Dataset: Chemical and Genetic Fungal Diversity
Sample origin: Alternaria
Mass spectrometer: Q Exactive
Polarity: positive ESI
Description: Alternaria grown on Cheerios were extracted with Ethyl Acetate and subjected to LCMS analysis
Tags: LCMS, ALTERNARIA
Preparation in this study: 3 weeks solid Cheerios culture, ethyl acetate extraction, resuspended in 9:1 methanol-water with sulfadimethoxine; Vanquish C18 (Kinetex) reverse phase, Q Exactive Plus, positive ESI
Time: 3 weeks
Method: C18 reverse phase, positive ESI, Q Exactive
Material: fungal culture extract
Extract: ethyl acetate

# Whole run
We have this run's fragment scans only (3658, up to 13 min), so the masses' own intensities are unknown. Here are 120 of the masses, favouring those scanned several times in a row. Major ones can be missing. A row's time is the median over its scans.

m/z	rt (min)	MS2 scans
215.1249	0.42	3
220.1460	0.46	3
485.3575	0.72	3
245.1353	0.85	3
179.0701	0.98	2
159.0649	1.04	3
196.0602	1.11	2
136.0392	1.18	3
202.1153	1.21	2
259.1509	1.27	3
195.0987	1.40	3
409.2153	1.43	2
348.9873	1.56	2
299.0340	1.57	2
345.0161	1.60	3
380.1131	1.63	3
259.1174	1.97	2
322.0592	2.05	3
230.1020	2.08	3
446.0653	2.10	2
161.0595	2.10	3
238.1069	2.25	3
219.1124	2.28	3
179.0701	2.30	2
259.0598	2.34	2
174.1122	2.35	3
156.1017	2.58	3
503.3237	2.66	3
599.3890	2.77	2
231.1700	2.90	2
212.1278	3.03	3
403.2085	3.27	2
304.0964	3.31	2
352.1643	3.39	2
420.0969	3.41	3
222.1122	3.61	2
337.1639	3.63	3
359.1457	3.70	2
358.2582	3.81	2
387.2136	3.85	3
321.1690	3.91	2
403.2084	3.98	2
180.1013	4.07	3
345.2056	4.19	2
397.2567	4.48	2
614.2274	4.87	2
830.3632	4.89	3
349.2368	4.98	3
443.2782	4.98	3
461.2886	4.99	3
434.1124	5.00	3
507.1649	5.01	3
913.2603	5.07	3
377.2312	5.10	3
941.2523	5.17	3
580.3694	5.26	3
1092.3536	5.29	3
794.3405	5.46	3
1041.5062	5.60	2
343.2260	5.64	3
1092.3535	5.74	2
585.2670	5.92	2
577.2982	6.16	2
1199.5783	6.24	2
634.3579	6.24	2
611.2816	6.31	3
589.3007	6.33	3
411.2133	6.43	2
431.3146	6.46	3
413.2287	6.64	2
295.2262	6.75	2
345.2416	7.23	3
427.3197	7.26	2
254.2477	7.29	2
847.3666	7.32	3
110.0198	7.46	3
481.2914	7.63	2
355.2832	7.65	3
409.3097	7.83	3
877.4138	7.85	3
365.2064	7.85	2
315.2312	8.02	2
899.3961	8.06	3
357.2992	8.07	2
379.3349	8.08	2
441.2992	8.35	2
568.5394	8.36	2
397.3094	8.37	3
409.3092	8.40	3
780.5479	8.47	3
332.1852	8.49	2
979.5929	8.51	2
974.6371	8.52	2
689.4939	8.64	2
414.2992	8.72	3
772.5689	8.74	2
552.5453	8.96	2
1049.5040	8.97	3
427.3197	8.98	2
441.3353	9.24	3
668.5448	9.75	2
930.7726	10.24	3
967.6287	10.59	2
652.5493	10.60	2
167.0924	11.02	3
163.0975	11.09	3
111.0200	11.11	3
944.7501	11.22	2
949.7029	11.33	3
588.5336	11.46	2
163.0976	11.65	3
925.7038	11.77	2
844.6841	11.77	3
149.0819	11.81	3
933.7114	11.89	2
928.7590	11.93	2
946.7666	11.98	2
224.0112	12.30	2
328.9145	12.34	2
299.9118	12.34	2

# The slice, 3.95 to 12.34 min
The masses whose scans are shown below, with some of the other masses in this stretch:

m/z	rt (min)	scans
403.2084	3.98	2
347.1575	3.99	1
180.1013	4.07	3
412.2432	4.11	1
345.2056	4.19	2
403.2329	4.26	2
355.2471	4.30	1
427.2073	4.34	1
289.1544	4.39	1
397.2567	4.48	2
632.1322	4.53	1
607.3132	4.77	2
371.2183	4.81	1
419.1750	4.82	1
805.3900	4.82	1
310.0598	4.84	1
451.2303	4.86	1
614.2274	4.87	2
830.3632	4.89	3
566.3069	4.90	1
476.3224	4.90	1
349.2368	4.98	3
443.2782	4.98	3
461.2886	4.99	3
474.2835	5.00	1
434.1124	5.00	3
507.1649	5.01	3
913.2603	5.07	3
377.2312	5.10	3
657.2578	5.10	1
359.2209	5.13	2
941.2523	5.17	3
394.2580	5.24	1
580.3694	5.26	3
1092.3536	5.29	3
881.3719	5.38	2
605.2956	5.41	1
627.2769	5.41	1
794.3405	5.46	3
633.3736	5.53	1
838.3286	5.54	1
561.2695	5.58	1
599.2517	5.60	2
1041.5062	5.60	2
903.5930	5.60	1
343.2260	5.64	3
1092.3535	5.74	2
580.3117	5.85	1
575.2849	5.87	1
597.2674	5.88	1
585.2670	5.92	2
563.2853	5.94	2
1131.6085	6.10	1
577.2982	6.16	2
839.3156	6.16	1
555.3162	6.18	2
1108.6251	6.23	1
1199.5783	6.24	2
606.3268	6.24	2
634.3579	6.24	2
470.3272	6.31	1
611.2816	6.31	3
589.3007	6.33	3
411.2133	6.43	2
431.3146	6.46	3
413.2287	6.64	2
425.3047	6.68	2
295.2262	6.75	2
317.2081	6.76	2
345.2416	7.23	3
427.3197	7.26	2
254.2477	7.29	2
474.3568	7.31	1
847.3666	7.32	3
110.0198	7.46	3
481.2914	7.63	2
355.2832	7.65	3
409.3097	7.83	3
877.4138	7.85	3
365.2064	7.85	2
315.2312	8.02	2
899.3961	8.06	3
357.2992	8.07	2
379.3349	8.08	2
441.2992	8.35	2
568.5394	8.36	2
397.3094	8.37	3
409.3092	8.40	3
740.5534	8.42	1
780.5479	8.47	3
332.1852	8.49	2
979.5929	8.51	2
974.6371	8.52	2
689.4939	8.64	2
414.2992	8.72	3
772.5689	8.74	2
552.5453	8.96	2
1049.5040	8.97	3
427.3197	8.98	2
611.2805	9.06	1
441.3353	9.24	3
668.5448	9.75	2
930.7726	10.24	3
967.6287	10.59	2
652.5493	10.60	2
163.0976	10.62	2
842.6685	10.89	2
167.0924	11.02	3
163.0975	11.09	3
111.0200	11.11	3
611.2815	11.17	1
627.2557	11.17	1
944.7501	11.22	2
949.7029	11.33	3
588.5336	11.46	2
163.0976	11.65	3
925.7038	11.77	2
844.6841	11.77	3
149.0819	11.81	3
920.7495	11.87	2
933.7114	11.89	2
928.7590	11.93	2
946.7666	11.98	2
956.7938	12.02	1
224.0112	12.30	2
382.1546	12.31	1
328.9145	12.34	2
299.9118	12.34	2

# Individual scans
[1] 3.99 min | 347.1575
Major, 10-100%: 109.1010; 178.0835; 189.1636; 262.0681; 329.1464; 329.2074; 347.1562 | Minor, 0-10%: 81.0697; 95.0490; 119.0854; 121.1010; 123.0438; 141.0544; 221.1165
The ion is C16H24N2NaO5+. This ion alone may not settle the call.
Fragment ions: 81.0697 C6H9+; 95.0490 C6H7O+; 109.1010 C8H13+; 119.0854 C9H11+; 121.1010 C9H13+; 123.0438 C7H7O2+; 141.0544 C7H9O3+; 178.0835 C8H13NNaO2+; 189.1636 C14H21+; 221.1165 C13H17O3+; 262.0681 C11H13NNaO5+; 329.1464 C16H22N2NaO4+; 347.1562 C16H24N2NaO5+ precursor

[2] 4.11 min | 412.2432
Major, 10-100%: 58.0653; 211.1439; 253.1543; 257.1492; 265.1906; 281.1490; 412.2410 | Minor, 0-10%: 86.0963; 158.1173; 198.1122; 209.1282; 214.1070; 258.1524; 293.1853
Formula C20H33N3O6 ([M+H]+), rings plus double bonds: 6. No structure assigned.
Fragment ions: 58.0653 C3H8N+; 86.0963 C5H12N+; 158.1173 C8H16NO2+; 198.1122 C10H16NO3+; 209.1282 C11H17N2O2+; 211.1439 C11H19N2O2+; 214.1070 C10H16NO4+; 253.1543 C13H21N2O3+; 257.1492 C12H21N2O4+; 265.1906 C15H25N2O2+; 281.1490 C14H21N2O4+; 293.1853 C16H25N2O3+; 412.2410 C20H34N3O6+ precursor

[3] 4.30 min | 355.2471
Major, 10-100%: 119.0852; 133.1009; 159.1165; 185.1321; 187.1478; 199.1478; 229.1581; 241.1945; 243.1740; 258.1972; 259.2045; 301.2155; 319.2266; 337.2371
Likely formula C20H34O5 ([M+H]+, ion C20H35O5+). Likely class: Prenol lipids.
Fragment ions: 119.0852 C9H11+; 133.1009 C10H13+; 159.1165 C12H15+; 185.1321 C14H17+; 187.1478 C14H19+; 241.1945 C18H25+; 243.1740 C17H23O+; 258.1972 C18H26O+•; 259.2045 C18H27O+; 301.2155 C20H29O2+; 319.2266 C20H31O3+; 337.2371 C20H33O4+

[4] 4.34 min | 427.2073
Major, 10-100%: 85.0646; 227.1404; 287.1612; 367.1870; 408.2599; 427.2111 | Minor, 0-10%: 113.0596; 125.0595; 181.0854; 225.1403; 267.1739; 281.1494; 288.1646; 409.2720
Mass differences fit C2H4O2 to 367.1870, C6H10O4 to 281.1494. Small ions: 125.0595 C7H9O2+, 113.0596 C6H9O2+, 85.0646 C5H9O+.

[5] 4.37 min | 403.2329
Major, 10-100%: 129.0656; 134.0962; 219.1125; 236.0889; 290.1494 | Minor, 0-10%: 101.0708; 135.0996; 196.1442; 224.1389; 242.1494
Likely formula C21H30N4O4 ([M+H]+, ion C21H31N4O4+). Likely class: Carboxylic acids and derivatives.
Fragment ions: 101.0708 C4H9N2O+; 129.0656 C5H9N2O2+; 134.0962 C9H12N+; 196.1442 C10H18N3O+; 219.1125 C12H15N2O2+; 224.1389 C11H18N3O2+; 242.1494 C11H20N3O3+; 290.1494 C15H20N3O3+

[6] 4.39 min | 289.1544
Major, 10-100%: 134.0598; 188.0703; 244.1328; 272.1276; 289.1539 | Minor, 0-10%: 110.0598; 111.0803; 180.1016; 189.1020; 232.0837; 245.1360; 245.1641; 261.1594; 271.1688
Likely formula C16H20N2O3 ([M+H]+, ion C16H21N2O3+).
Fragment ions: 110.0598 C6H8NO+; 111.0803 C7H11O+; 134.0598 C8H8NO+; 180.1016 C10H14NO2+; 188.0703 C11H10NO2+; 189.1020 C11H13N2O+; 232.0837 C12H12N2O3+•; 244.1328 C15H18NO2+; 245.1641 C15H21N2O+; 261.1594 C15H21N2O2+; 272.1276 C16H18NO3+; 289.1539 C16H21N2O3+ precursor

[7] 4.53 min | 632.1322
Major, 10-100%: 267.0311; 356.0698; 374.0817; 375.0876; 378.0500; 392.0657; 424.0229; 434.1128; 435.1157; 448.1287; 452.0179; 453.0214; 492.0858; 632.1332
C20H31N3O18P+ fits the precursor's mass; [M+H]+ of C20H30N3O18P. Structure not assigned.
Fragment ions: 356.0698 C6H19N3O12P+; 374.0817 C13H16N3O10+; 375.0876 C10H19N2O13+; 378.0500 C9H16NO15+; 392.0657 C10H18NO15+; 424.0229 C8H15N3O15P+; 434.1128 C13H24NO15+; 448.1287 C14H26NO15+; 452.0179 C9H15N3O16P+; 492.0858 C13H23N3O15P+; 632.1332 C20H31N3O18P+ precursor

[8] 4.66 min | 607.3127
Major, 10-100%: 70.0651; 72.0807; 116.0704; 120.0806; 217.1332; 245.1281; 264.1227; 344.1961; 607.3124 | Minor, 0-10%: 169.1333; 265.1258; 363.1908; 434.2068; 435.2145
Small ions: 169.1333 C9H17N2O+, 120.0806 C8H10N+, 116.0704 C5H10NO2+, 72.0807 C4H10N+, 70.0651 C4H8N+. Commonly read as 70.0651 (proline immonium), though other structures fit.

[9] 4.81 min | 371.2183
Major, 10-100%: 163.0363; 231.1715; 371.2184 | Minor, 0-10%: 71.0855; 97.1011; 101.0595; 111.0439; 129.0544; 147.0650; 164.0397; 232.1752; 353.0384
Likely formula C21H32O4 ([M+Na]+, ion C21H32NaO4+).
Candidates for C21H32O4 [M+Na]+, with the chance of each: ACTG toxin B, CC(C)=CCC=C(C)C1CCC(C)(O)C1CC1=C(O)CCC(O)C1=O, p=4%; CC(C)=CCCC(C)C1(O)CCC2(C)OC3=C(CC21)C(=O)C(O)CC3, p=4%; Tricycloalternarene I, CC(C)=CCCC(C)(O)C1CCC2(C)OC3=C(CC12)C(=O)C(O)CC3, p=4%; something else, p=88%
Fragment ions: 71.0855 C5H11+; 97.1011 C7H13+; 101.0595 C5H9O2+; 111.0439 C6H7O2+; 129.0544 C6H9O3+; 147.0650 C6H11O4+; 163.0363 C7H8NaO3+; 231.1715 C14H24NaO+; 371.2184 C21H32NaO4+ precursor

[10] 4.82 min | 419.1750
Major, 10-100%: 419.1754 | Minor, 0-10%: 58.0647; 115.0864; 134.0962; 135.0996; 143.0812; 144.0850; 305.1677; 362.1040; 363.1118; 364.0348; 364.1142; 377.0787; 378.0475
Mass differences fit C4H8 to 363.1118. Small ions: 143.0812 C6H11N2O2+, 134.0962 C9H12N+, 115.0864 C5H11N2O+, 58.0647 C3H8N+.

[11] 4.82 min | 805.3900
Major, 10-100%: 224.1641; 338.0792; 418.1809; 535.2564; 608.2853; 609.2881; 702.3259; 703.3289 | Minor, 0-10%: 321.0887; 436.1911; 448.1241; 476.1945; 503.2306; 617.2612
Unassigned.

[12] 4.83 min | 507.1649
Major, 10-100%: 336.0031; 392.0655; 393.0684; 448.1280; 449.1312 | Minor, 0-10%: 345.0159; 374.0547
Unknown.

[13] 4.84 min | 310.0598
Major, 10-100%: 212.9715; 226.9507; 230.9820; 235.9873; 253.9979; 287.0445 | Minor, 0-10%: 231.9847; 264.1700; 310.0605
Likely inorganic or metal-containing ion.

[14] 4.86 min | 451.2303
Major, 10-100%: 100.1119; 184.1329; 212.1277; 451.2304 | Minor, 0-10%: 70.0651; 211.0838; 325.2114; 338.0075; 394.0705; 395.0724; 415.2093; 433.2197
Mass differences fit 2 H2O to 415.2093. Small ions: 100.1119 C6H14N+, 70.0651 C4H8N+. Commonly read as 70.0651 (proline immonium), though other structures fit.

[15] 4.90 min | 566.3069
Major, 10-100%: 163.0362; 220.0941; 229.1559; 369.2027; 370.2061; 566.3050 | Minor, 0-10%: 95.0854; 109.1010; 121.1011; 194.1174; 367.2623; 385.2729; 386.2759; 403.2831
Small ions: 121.1011 C9H13+, 109.1010 C8H13+, 95.0854 C7H11+.

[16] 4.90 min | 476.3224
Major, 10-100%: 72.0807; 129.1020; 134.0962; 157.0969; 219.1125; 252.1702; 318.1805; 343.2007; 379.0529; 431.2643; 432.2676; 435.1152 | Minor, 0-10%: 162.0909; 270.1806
Mass differences fit C2H7N to 431.2643. Small ions: 157.0969 C7H13N2O2+, 134.0962 C9H12N+, 129.1020 C6H13N2O+, 72.0807 C4H10N+. Tentative formulas, best first: C25H42N5O4+, score 0.12.

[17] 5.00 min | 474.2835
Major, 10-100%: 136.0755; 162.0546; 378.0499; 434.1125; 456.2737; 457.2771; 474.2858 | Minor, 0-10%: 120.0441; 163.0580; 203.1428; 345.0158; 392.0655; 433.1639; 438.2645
Likely formula C27H39NO6 ([M+H]+, ion C27H40NO6+).
Fragment ions: 120.0441 C7H6NO+; 136.0755 C8H10NO+; 162.0546 C9H8NO2+; 203.1428 C14H19O+; 438.2645 C27H36NO4+; 456.2737 C27H38NO5+; 474.2858 C27H40NO6+ precursor

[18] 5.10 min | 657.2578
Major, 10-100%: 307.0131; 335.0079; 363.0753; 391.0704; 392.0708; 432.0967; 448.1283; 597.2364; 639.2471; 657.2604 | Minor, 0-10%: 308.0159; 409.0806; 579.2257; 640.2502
Formula only (level 4): C30H34F2N8O7, [M+H]+.
Fragment ions: 597.2364 C28H31F2N8O5+; 639.2471 C30H33F2N8O6+; 657.2604 C30H35F2N8O7+ precursor

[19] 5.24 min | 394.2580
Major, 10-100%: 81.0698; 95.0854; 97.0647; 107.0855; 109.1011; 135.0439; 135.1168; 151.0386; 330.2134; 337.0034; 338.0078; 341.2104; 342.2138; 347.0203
Likely formula C22H32O5 ([M+NH4]+, ion C22H36NO5+).
Fragment ions: 81.0698 C6H9+; 95.0854 C7H11+; 97.0647 C6H9O+; 107.0855 C8H11+; 109.1011 C8H13+; 135.0439 C8H7O2+; 135.1168 C10H15+; 151.0386 C8H7O3+; 341.2104 C22H29O3+

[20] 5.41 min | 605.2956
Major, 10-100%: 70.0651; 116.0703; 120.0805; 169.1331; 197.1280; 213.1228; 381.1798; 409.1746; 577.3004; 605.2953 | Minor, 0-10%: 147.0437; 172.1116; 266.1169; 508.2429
Likely formula C33H40N4O7 ([M+H]+, ion C33H41N4O7+). Likely class: Peptidomimetics.
Fragment ions: 70.0651 C4H8N+; 116.0703 C5H10NO2+; 120.0805 C8H10N+; 147.0437 C9H7O2+; 169.1331 C9H17N2O+; 172.1116 C12H14N+; 197.1280 C10H17N2O2+; 213.1228 C10H17N2O3+; 266.1169 C17H16NO2+; 381.1798 C22H25N2O4+; 409.1746 C23H25N2O5+; 508.2429 C28H34N3O6+; 577.3004 C32H41N4O6+; 605.2953 C33H41N4O7+ precursor

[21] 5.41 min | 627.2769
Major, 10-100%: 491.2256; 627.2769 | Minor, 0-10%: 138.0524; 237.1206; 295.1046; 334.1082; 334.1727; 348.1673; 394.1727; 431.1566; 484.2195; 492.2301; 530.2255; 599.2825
Elutes with scan 20, and together they fit one molecule, C33H40N4O7, as [M+H]+ there and [M+Na]+ here. The ion is then C33H40N4NaO7+.
Fragment ions: 138.0524 C5H9NNaO2+; 237.1206 C10H18N2NaO3+; 295.1046 C15H16N2NaO3+; 334.1082 C21H15N2NaO+•; 334.1727 C15H25N3NaO4+; 348.1673 C19H23N3NaO2+; 394.1727 C20H25N3NaO4+; 484.2195 C27H31N3NaO4+; 491.2256 C25H32N4NaO5+; 530.2255 C28H33N3NaO6+; 599.2825 C32H40N4NaO6+; 627.2769 C33H40N4NaO7+ precursor

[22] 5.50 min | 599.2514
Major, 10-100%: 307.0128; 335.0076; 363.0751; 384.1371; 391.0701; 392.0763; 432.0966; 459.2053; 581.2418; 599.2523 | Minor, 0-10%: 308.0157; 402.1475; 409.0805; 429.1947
Level 4: C28H33F2N8O5+.
Fragment ions: 391.0701 C14H9F2N8O4+; 432.0966 C18H14F2N6O5+•; 581.2418 C28H31F2N8O4+; 599.2523 C28H33F2N8O5+ precursor

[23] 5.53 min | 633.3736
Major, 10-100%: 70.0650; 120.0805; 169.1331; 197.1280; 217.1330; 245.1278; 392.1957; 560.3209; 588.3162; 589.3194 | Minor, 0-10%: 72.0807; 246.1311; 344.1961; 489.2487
Mass differences fit C2H7N to 588.3162. Small ions: 169.1331 C9H17N2O+, 120.0805 C8H10N+, 72.0807 C4H10N+, 70.0650 C4H8N+. Commonly read as 120.0805 (phenylalanine immonium), 70.0650 (proline immonium), though other structures fit.

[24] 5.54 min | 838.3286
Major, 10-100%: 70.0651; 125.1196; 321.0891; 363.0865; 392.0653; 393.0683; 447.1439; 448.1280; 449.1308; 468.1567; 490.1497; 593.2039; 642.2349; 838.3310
Small ions: 70.0651 C4H8N+. Commonly read as 70.0651 (proline immonium), though other structures fit.

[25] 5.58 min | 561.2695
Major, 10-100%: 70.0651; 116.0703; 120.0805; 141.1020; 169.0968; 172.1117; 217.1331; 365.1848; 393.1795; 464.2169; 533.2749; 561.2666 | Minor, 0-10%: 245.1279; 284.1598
Likely formula C31H36N4O6 ([M+H]+, ion C31H37N4O6+). Likely class: Peptidomimetics.
Candidates for C31H36N4O6 [M+H]+, with the chance of each: CC1NC(=O)C2CCCN2C(=O)C(Cc2ccccc2)NC(=O)C(Cc2ccccc2)OC(=O)C2CCCN2C1=O (in silico), p=18%; something else, p=82%
Fragment ions: 70.0651 C4H8N+; 116.0703 C5H10NO2+; 120.0805 C8H10N+; 141.1020 C7H13N2O+; 169.0968 C8H13N2O2+; 172.1117 C12H14N+; 217.1331 C13H17N2O+; 245.1279 C14H17N2O2+; 284.1598 C13H22N3O4+; 365.1848 C22H25N2O3+; 393.1795 C23H25N2O4+; 464.2169 C26H30N3O5+; 533.2749 C30H37N4O5+; 561.2666 C31H37N4O6+ precursor

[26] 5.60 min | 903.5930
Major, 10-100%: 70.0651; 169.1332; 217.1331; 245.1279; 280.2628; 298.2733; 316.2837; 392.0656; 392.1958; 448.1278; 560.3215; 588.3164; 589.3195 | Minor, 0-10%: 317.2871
Small ions: 169.1332 C9H17N2O+, 70.0651 C4H8N+. Commonly read as 70.0651 (proline immonium), though other structures fit.

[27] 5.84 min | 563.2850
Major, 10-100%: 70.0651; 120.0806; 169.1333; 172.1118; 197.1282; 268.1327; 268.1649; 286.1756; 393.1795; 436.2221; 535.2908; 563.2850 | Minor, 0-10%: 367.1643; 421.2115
Likely formula C31H38N4O6 ([M+H]+, ion C31H39N4O6+). Likely class: Peptidomimetics.
Candidates for C31H38N4O6 [M+H]+, with the chance of each: CC1NC(=O)C(C(C)C)NC(=O)C2CCCN2C(=O)C(Cc2ccccc2)NC(=O)C(Cc2ccccc2)OC1=O (in silico), p=19%; something else, p=81%
Fragment ions: 70.0651 C4H8N+; 120.0806 C8H10N+; 169.1333 C9H17N2O+; 172.1118 C12H14N+; 197.1282 C10H17N2O2+; 268.1327 C17H18NO2+; 268.1649 C13H22N3O3+; 286.1756 C13H24N3O4+; 367.1643 C21H23N2O4+; 393.1795 C23H25N2O4+; 421.2115 C25H29N2O4+; 436.2221 C25H30N3O4+; 535.2908 C30H39N4O5+; 563.2850 C31H39N4O6+ precursor

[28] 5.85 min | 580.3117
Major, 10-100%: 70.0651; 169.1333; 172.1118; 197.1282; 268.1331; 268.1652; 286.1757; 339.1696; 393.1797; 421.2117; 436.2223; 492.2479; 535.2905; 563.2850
Likely formula C31H38N4O6 ([M+NH4]+, ion C31H42N5O6+). Likely class: Peptidomimetics.
Candidates for C31H38N4O6 [M+NH4]+, with the chance of each: CC1NC(=O)C(C(C)C)NC(=O)C2CCCN2C(=O)C(Cc2ccccc2)NC(=O)C(Cc2ccccc2)OC1=O (in silico), p=18%; something else, p=82%
Fragment ions: 70.0651 C4H8N+; 169.1333 C9H17N2O+; 172.1118 C12H14N+; 197.1282 C10H17N2O2+; 268.1331 C17H18NO2+; 268.1652 C13H22N3O3+; 286.1757 C13H24N3O4+; 339.1696 C20H23N2O3+; 393.1797 C23H25N2O4+; 421.2117 C25H29N2O4+; 436.2223 C25H30N3O4+; 492.2479 C28H34N3O5+; 535.2905 C30H39N4O5+; 563.2850 C31H39N4O6+

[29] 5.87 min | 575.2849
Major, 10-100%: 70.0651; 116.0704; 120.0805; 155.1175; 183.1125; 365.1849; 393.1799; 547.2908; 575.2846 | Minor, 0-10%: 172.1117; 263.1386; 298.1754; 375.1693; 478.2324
Likely formula C32H38N4O6 ([M+H]+, ion C32H39N4O6+). Likely class: Peptidomimetics.
Fragment ions: 70.0651 C4H8N+; 116.0704 C5H10NO2+; 120.0805 C8H10N+; 155.1175 C8H15N2O+; 172.1117 C12H14N+; 183.1125 C9H15N2O2+; 263.1386 C14H19N2O3+; 298.1754 C14H24N3O4+; 365.1849 C22H25N2O3+; 375.1693 C23H23N2O3+; 393.1799 C23H25N2O4+; 478.2324 C27H32N3O5+; 547.2908 C31H39N4O5+; 575.2846 C32H39N4O6+ precursor

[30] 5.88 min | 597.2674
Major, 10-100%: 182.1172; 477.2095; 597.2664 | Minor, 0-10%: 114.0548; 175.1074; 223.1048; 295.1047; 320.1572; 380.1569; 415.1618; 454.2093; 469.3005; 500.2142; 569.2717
Elutes with scan 29, and the two masses fit one molecule, C32H38N4O6, as [M+H]+ there and [M+Na]+ here. The ion is then C32H38N4NaO6+.
Fragment ions: 114.0548 C5H8NO2+; 175.1074 C7H15N2O3+; 182.1172 C10H16NO2+; 223.1048 C9H16N2NaO3+; 295.1047 C15H16N2NaO3+; 320.1572 C14H23N3NaO4+; 380.1569 C19H23N3NaO4+; 454.2093 C26H29N3NaO3+; 477.2095 C24H30N4NaO5+; 500.2142 C27H31N3NaO5+; 569.2717 C31H38N4NaO5+; 597.2664 C32H38N4NaO6+ precursor

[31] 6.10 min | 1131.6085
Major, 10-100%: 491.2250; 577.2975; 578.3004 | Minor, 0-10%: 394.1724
The ion is C60H84N8NaO12+. This ion alone may not settle the call. Some main peaks are unassigned, so the spectrum may be mixed.

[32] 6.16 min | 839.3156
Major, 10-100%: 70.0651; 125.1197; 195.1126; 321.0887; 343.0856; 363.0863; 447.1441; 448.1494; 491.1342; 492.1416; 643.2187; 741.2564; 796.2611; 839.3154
Small ions: 70.0651 C4H8N+. Commonly read as 70.0651 (proline immonium), though other structures fit.

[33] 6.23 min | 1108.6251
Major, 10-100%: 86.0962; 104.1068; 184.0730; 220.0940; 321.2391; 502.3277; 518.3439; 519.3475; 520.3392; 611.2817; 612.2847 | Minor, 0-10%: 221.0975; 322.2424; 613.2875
Small ions: 104.1068 C5H14NO+, 86.0962 C5H12N+. Commonly read as 104.1068 (choline), though other structures fit.

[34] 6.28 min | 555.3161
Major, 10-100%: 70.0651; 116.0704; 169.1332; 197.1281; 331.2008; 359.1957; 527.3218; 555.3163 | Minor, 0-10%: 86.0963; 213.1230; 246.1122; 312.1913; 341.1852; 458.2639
Likely formula C30H42N4O6 ([M+H]+, ion C30H43N4O6+). Likely class: Peptidomimetics.
Fragment ions: 70.0651 C4H8N+; 86.0963 C5H12N+; 116.0704 C5H10NO2+; 169.1332 C9H17N2O+; 197.1281 C10H17N2O2+; 213.1230 C10H17N2O3+; 246.1122 C14H16NO3+; 312.1913 C15H26N3O4+; 331.2008 C19H27N2O3+; 341.1852 C20H25N2O3+; 359.1957 C20H27N2O4+; 458.2639 C25H36N3O5+; 527.3218 C29H43N4O5+; 555.3163 C30H43N4O6+ precursor

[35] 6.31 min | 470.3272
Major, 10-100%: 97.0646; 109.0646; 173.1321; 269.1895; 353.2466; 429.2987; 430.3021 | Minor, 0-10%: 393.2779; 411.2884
Small ions: 173.1321 C13H17+, 109.0646 C7H9O+, 97.0646 C6H9O+.

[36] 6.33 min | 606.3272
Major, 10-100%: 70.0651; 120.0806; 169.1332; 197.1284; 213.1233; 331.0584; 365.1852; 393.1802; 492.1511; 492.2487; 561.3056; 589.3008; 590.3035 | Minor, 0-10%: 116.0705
Likely formula C33H40N4O6 ([M+NH4]+, ion C33H44N5O6+). Likely class: Peptidomimetics.
Candidates for C33H40N4O6 [M+NH4]+, with the chance of each: CC(C)C1NC(=O)C2CCCN2C(=O)C(Cc2ccccc2)NC(=O)C(Cc2ccccc2)OC(=O)C2CCCN2C1=O (in silico), p=22%; something else, p=78%
Fragment ions: 70.0651 C4H8N+; 116.0705 C5H10NO2+; 120.0806 C8H10N+; 169.1332 C9H17N2O+; 197.1284 C10H17N2O2+; 213.1233 C10H17N2O3+; 365.1852 C22H25N2O3+; 393.1802 C23H25N2O4+; 492.2487 C28H34N3O5+; 561.3056 C32H41N4O5+; 589.3008 C33H41N4O6+

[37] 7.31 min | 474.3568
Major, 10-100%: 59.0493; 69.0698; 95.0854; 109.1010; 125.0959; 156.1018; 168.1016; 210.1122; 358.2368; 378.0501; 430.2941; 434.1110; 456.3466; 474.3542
The ion is C29H48NO4+.
Fragment ions: 59.0493 C3H7O+; 69.0698 C5H9+; 95.0854 C7H11+; 109.1010 C8H13+; 125.0959 C8H13O+; 156.1018 C8H14NO2+; 168.1016 C9H14NO2+; 210.1122 C11H16NO3+; 358.2368 C22H32NO3+; 430.2941 C26H40NO4+; 456.3466 C29H46NO3+; 474.3542 C29H48NO4+ precursor

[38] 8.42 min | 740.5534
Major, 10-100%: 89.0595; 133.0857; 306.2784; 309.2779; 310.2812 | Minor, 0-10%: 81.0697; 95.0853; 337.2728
The ion is C38H78NO12+. Likely class: Fatty Acyls.
Fragment ions: 81.0697 C6H9+; 89.0595 C4H9O2+; 95.0853 C7H11+; 133.0857 C6H13O3+; 306.2784 C20H36NO+; 309.2779 C20H37O2+; 337.2728 C21H37O3+

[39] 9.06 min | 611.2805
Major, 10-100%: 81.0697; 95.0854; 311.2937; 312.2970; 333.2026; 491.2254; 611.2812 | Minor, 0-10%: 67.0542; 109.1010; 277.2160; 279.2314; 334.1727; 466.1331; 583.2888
Small ions: 109.1010 C8H13+, 95.0854 C7H11+, 81.0697 C6H9+, 67.0542 C5H7+. Tentative formulas, best first: C32H44NaO10+, score 0.20.

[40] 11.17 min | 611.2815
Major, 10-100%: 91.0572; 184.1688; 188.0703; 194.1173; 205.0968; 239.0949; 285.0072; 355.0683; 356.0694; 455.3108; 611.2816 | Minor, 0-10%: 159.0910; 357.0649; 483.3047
Likely formula C33H40N4O6 ([M+Na]+, ion C33H40N4NaO6+). Likely class: Peptidomimetics. This ion alone may not settle the call.
Fragment ions: 159.0910 C10H11N2+; 184.1688 C11H22NO+; 188.0703 C11H10NO2+; 194.1173 C11H16NO2+; 205.0968 C11H13N2O2+; 355.0683 C19H12N2NaO4+; 611.2816 C33H40N4NaO6+ precursor

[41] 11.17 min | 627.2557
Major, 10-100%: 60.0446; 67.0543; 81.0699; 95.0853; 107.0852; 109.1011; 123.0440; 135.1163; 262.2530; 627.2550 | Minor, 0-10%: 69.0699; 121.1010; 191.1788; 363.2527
Elutes with scan 40, and together they fit one molecule, C33H40N4O6, as [M+Na]+ there and [M+K]+ here. The ion is then C33H40KN4O6+.
Fragment ions: 60.0446 C2H6NO+; 67.0543 C5H7+; 69.0699 C5H9+; 81.0699 C6H9+; 95.0853 C7H11+; 107.0852 C8H11+; 109.1011 C8H13+; 121.1010 C9H13+; 123.0440 C7H7O2+; 135.1163 C10H15+; 191.1788 C14H23+; 262.2530 C18H32N+; 627.2550 C33H40KN4O6+ precursor

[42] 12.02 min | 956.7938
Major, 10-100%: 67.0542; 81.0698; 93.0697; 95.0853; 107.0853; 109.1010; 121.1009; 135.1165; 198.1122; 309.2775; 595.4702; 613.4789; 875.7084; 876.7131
Small ions: 135.1165 C10H15+, 121.1009 C9H13+, 109.1010 C8H13+, 107.0853 C8H11+, 95.0853 C7H11+, 93.0697 C7H9+, 81.0698 C6H9+, 67.0542 C5H7+.

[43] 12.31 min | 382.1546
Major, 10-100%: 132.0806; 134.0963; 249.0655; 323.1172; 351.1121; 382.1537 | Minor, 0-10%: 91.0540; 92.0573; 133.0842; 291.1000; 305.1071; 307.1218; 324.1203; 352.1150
[M+H]+ of C24H19N3O2, probably Benzomalvin-A, CN1C(=O)c2ccccc2-n2c(nc3ccccc3c2=O)C1Cc1ccccc1. Likely class: Pyrimidodiazepines.
Candidates for C24H19N3O2 [M+H]+, with the chance of each: Benzomalvin-A, CN1C(=O)c2ccccc2-n2c(nc3ccccc3c2=O)C1Cc1ccccc1, p=85%; something else, p=15%
Fragment ions: 91.0540 C7H7+ benzyl/tropylium; 132.0806 C9H10N+; 134.0963 C9H12N+; 249.0655 C15H9N2O2+; 291.1000 C17H13N3O2+•; 305.1071 C22H13N2+; 307.1218 C22H15N2+; 323.1172 C22H15N2O+; 351.1121 C23H15N2O2+; 382.1537 C24H20N3O2+ precursor

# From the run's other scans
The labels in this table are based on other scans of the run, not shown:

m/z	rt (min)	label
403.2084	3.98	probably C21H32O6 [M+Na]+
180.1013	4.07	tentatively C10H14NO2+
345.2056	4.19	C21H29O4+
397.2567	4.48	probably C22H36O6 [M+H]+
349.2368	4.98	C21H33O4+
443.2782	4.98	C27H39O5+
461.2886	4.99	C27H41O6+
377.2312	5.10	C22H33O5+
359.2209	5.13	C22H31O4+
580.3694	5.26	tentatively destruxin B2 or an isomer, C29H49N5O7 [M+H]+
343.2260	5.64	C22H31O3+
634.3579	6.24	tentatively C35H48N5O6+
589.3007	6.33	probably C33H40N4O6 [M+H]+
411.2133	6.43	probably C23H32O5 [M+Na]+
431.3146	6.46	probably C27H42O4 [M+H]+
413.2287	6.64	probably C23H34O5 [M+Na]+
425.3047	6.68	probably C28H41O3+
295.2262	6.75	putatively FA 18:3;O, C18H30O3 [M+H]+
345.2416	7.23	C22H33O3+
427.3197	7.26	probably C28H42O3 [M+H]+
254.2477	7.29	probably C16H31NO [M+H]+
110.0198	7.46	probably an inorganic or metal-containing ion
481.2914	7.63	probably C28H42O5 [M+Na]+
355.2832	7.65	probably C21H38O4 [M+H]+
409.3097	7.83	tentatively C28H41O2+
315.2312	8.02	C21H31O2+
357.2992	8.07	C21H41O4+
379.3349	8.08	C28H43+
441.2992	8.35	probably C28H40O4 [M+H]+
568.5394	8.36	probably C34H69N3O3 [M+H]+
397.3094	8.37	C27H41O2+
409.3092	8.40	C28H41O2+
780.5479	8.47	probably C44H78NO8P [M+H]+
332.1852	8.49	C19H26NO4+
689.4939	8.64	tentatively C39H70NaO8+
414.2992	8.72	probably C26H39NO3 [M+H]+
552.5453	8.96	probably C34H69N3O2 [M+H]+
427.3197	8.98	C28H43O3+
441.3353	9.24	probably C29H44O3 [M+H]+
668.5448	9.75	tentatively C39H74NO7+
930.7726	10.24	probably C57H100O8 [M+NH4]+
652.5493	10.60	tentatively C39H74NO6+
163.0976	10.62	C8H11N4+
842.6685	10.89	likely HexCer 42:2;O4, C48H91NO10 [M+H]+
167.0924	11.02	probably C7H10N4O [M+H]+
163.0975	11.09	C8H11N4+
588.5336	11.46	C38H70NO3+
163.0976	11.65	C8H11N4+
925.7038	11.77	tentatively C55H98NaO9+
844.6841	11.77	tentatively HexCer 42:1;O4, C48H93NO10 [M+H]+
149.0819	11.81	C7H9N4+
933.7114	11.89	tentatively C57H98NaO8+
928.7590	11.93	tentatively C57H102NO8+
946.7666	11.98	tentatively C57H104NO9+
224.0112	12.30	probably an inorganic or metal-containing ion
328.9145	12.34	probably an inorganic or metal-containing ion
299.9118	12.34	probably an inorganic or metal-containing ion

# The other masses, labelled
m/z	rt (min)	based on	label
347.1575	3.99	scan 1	probably C16H24N2NaO5+
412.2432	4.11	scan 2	probably C20H33N3O6 [M+H]+
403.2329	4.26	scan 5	probably C21H30N4O4 [M+H]+
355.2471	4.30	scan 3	probably C20H34O5 [M+H]+
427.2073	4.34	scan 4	unlabelled
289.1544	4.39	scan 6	probably C16H20N2O3 [M+H]+
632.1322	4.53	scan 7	probably C20H30N3O18P [M+H]+
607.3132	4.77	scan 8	unlabelled
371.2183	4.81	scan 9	probably C21H32O4 [M+Na]+
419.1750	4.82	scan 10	unlabelled
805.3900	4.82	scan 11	unlabelled
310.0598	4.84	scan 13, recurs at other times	probably an inorganic or metal-containing ion (perhaps background, or a peak's tail)
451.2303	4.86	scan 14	unlabelled
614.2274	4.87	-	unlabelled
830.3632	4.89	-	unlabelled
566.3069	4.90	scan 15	unlabelled
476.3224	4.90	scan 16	unlabelled
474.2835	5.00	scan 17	probably C27H39NO6 [M+H]+
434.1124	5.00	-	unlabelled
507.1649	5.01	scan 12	unlabelled
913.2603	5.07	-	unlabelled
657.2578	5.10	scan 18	probably C30H34F2N8O7 [M+H]+
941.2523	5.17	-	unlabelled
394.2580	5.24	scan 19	probably C22H32O5 [M+NH4]+
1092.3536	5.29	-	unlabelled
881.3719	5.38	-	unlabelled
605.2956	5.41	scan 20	probably C33H40N4O7 [M+H]+
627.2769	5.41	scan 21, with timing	probably [M+Na]+ of the molecule that gives 605.2956 (C33H40N4O7)
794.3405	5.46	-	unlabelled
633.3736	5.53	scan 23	unlabelled
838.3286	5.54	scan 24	unlabelled
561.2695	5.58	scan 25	probably C31H36N4O6 [M+H]+
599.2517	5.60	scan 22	C28H33F2N8O5+
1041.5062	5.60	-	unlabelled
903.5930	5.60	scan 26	unlabelled
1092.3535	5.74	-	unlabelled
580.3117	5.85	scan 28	probably C31H38N4O6 [M+NH4]+
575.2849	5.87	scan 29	probably C32H38N4O6 [M+H]+
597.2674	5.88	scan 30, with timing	probably [M+Na]+ of the molecule that gives 575.2849 (C32H38N4O6)
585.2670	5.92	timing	probably [M+Na]+ of the molecule that gives 563.2853 (C31H38N4O6)
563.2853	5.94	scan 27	probably C31H38N4O6 [M+H]+
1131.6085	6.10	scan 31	probably C60H84N8NaO12+ (the spectrum may be mixed)
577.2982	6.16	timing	probably [M+Na]+ of the molecule that gives 555.3162 (C30H42N4O6)
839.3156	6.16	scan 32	unlabelled
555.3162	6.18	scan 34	probably C30H42N4O6 [M+H]+
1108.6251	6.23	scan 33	unlabelled
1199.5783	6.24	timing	probably [2M+Na]+ of the molecule that gives 606.3268 (C33H40N4O6)
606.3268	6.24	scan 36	probably C33H40N4O6 [M+NH4]+
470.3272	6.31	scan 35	unlabelled
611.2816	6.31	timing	probably [M+Na]+ of the molecule that gives 606.3268 (C33H40N4O6)
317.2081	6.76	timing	probably [M+Na]+ of the molecule that gives 295.2262 (putatively FA 18:3;O)
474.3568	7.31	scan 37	C29H48NO4+
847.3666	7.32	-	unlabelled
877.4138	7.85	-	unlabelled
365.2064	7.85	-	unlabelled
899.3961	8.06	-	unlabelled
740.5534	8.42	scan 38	C38H78NO12+
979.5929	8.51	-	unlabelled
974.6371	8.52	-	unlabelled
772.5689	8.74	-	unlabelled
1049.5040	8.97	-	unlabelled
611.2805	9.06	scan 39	unlabelled
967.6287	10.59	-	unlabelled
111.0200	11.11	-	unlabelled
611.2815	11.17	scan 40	probably C33H40N4O6 [M+Na]+
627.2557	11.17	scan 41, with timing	probably [M+K]+ of the molecule that gives 611.2815 (C33H40N4O6)
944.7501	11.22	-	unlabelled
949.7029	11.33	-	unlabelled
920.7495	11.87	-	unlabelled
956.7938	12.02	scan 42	unlabelled
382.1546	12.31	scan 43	likely Benzomalvin-A, C24H19N3O2 [M+H]+

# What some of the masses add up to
- At 5.41 min, 2 masses probably come from one molecule, C33H40N4O7: 605.2956 [M+H]+ and 627.2769 [M+Na]+.
- At 5.87 min, 2 masses probably come from one molecule, C32H38N4O6: 575.2849 [M+H]+ and 597.2674 [M+Na]+.
- At 5.94 min, 2 masses probably come from one molecule, C31H38N4O6: 563.2853 [M+H]+ and 585.2670 [M+Na]+.
- At 6.18 min, 2 masses probably come from one molecule, C30H42N4O6: 555.3162 [M+H]+ and 577.2982 [M+Na]+.
- At 6.24 min, 3 masses probably come from one molecule, C33H40N4O6: 606.3268 [M+NH4]+, 611.2816 [M+Na]+ and 1199.5783 [2M+Na]+.
- At 6.75 min, 2 masses probably come from one molecule, putatively FA 18:3;O (C18H30O3): 295.2262 [M+H]+ and 317.2081 [M+Na]+.
- At 11.17 min, 2 masses probably come from one molecule, C33H40N4O6: 611.2815 [M+Na]+ and 627.2557 [M+K]+.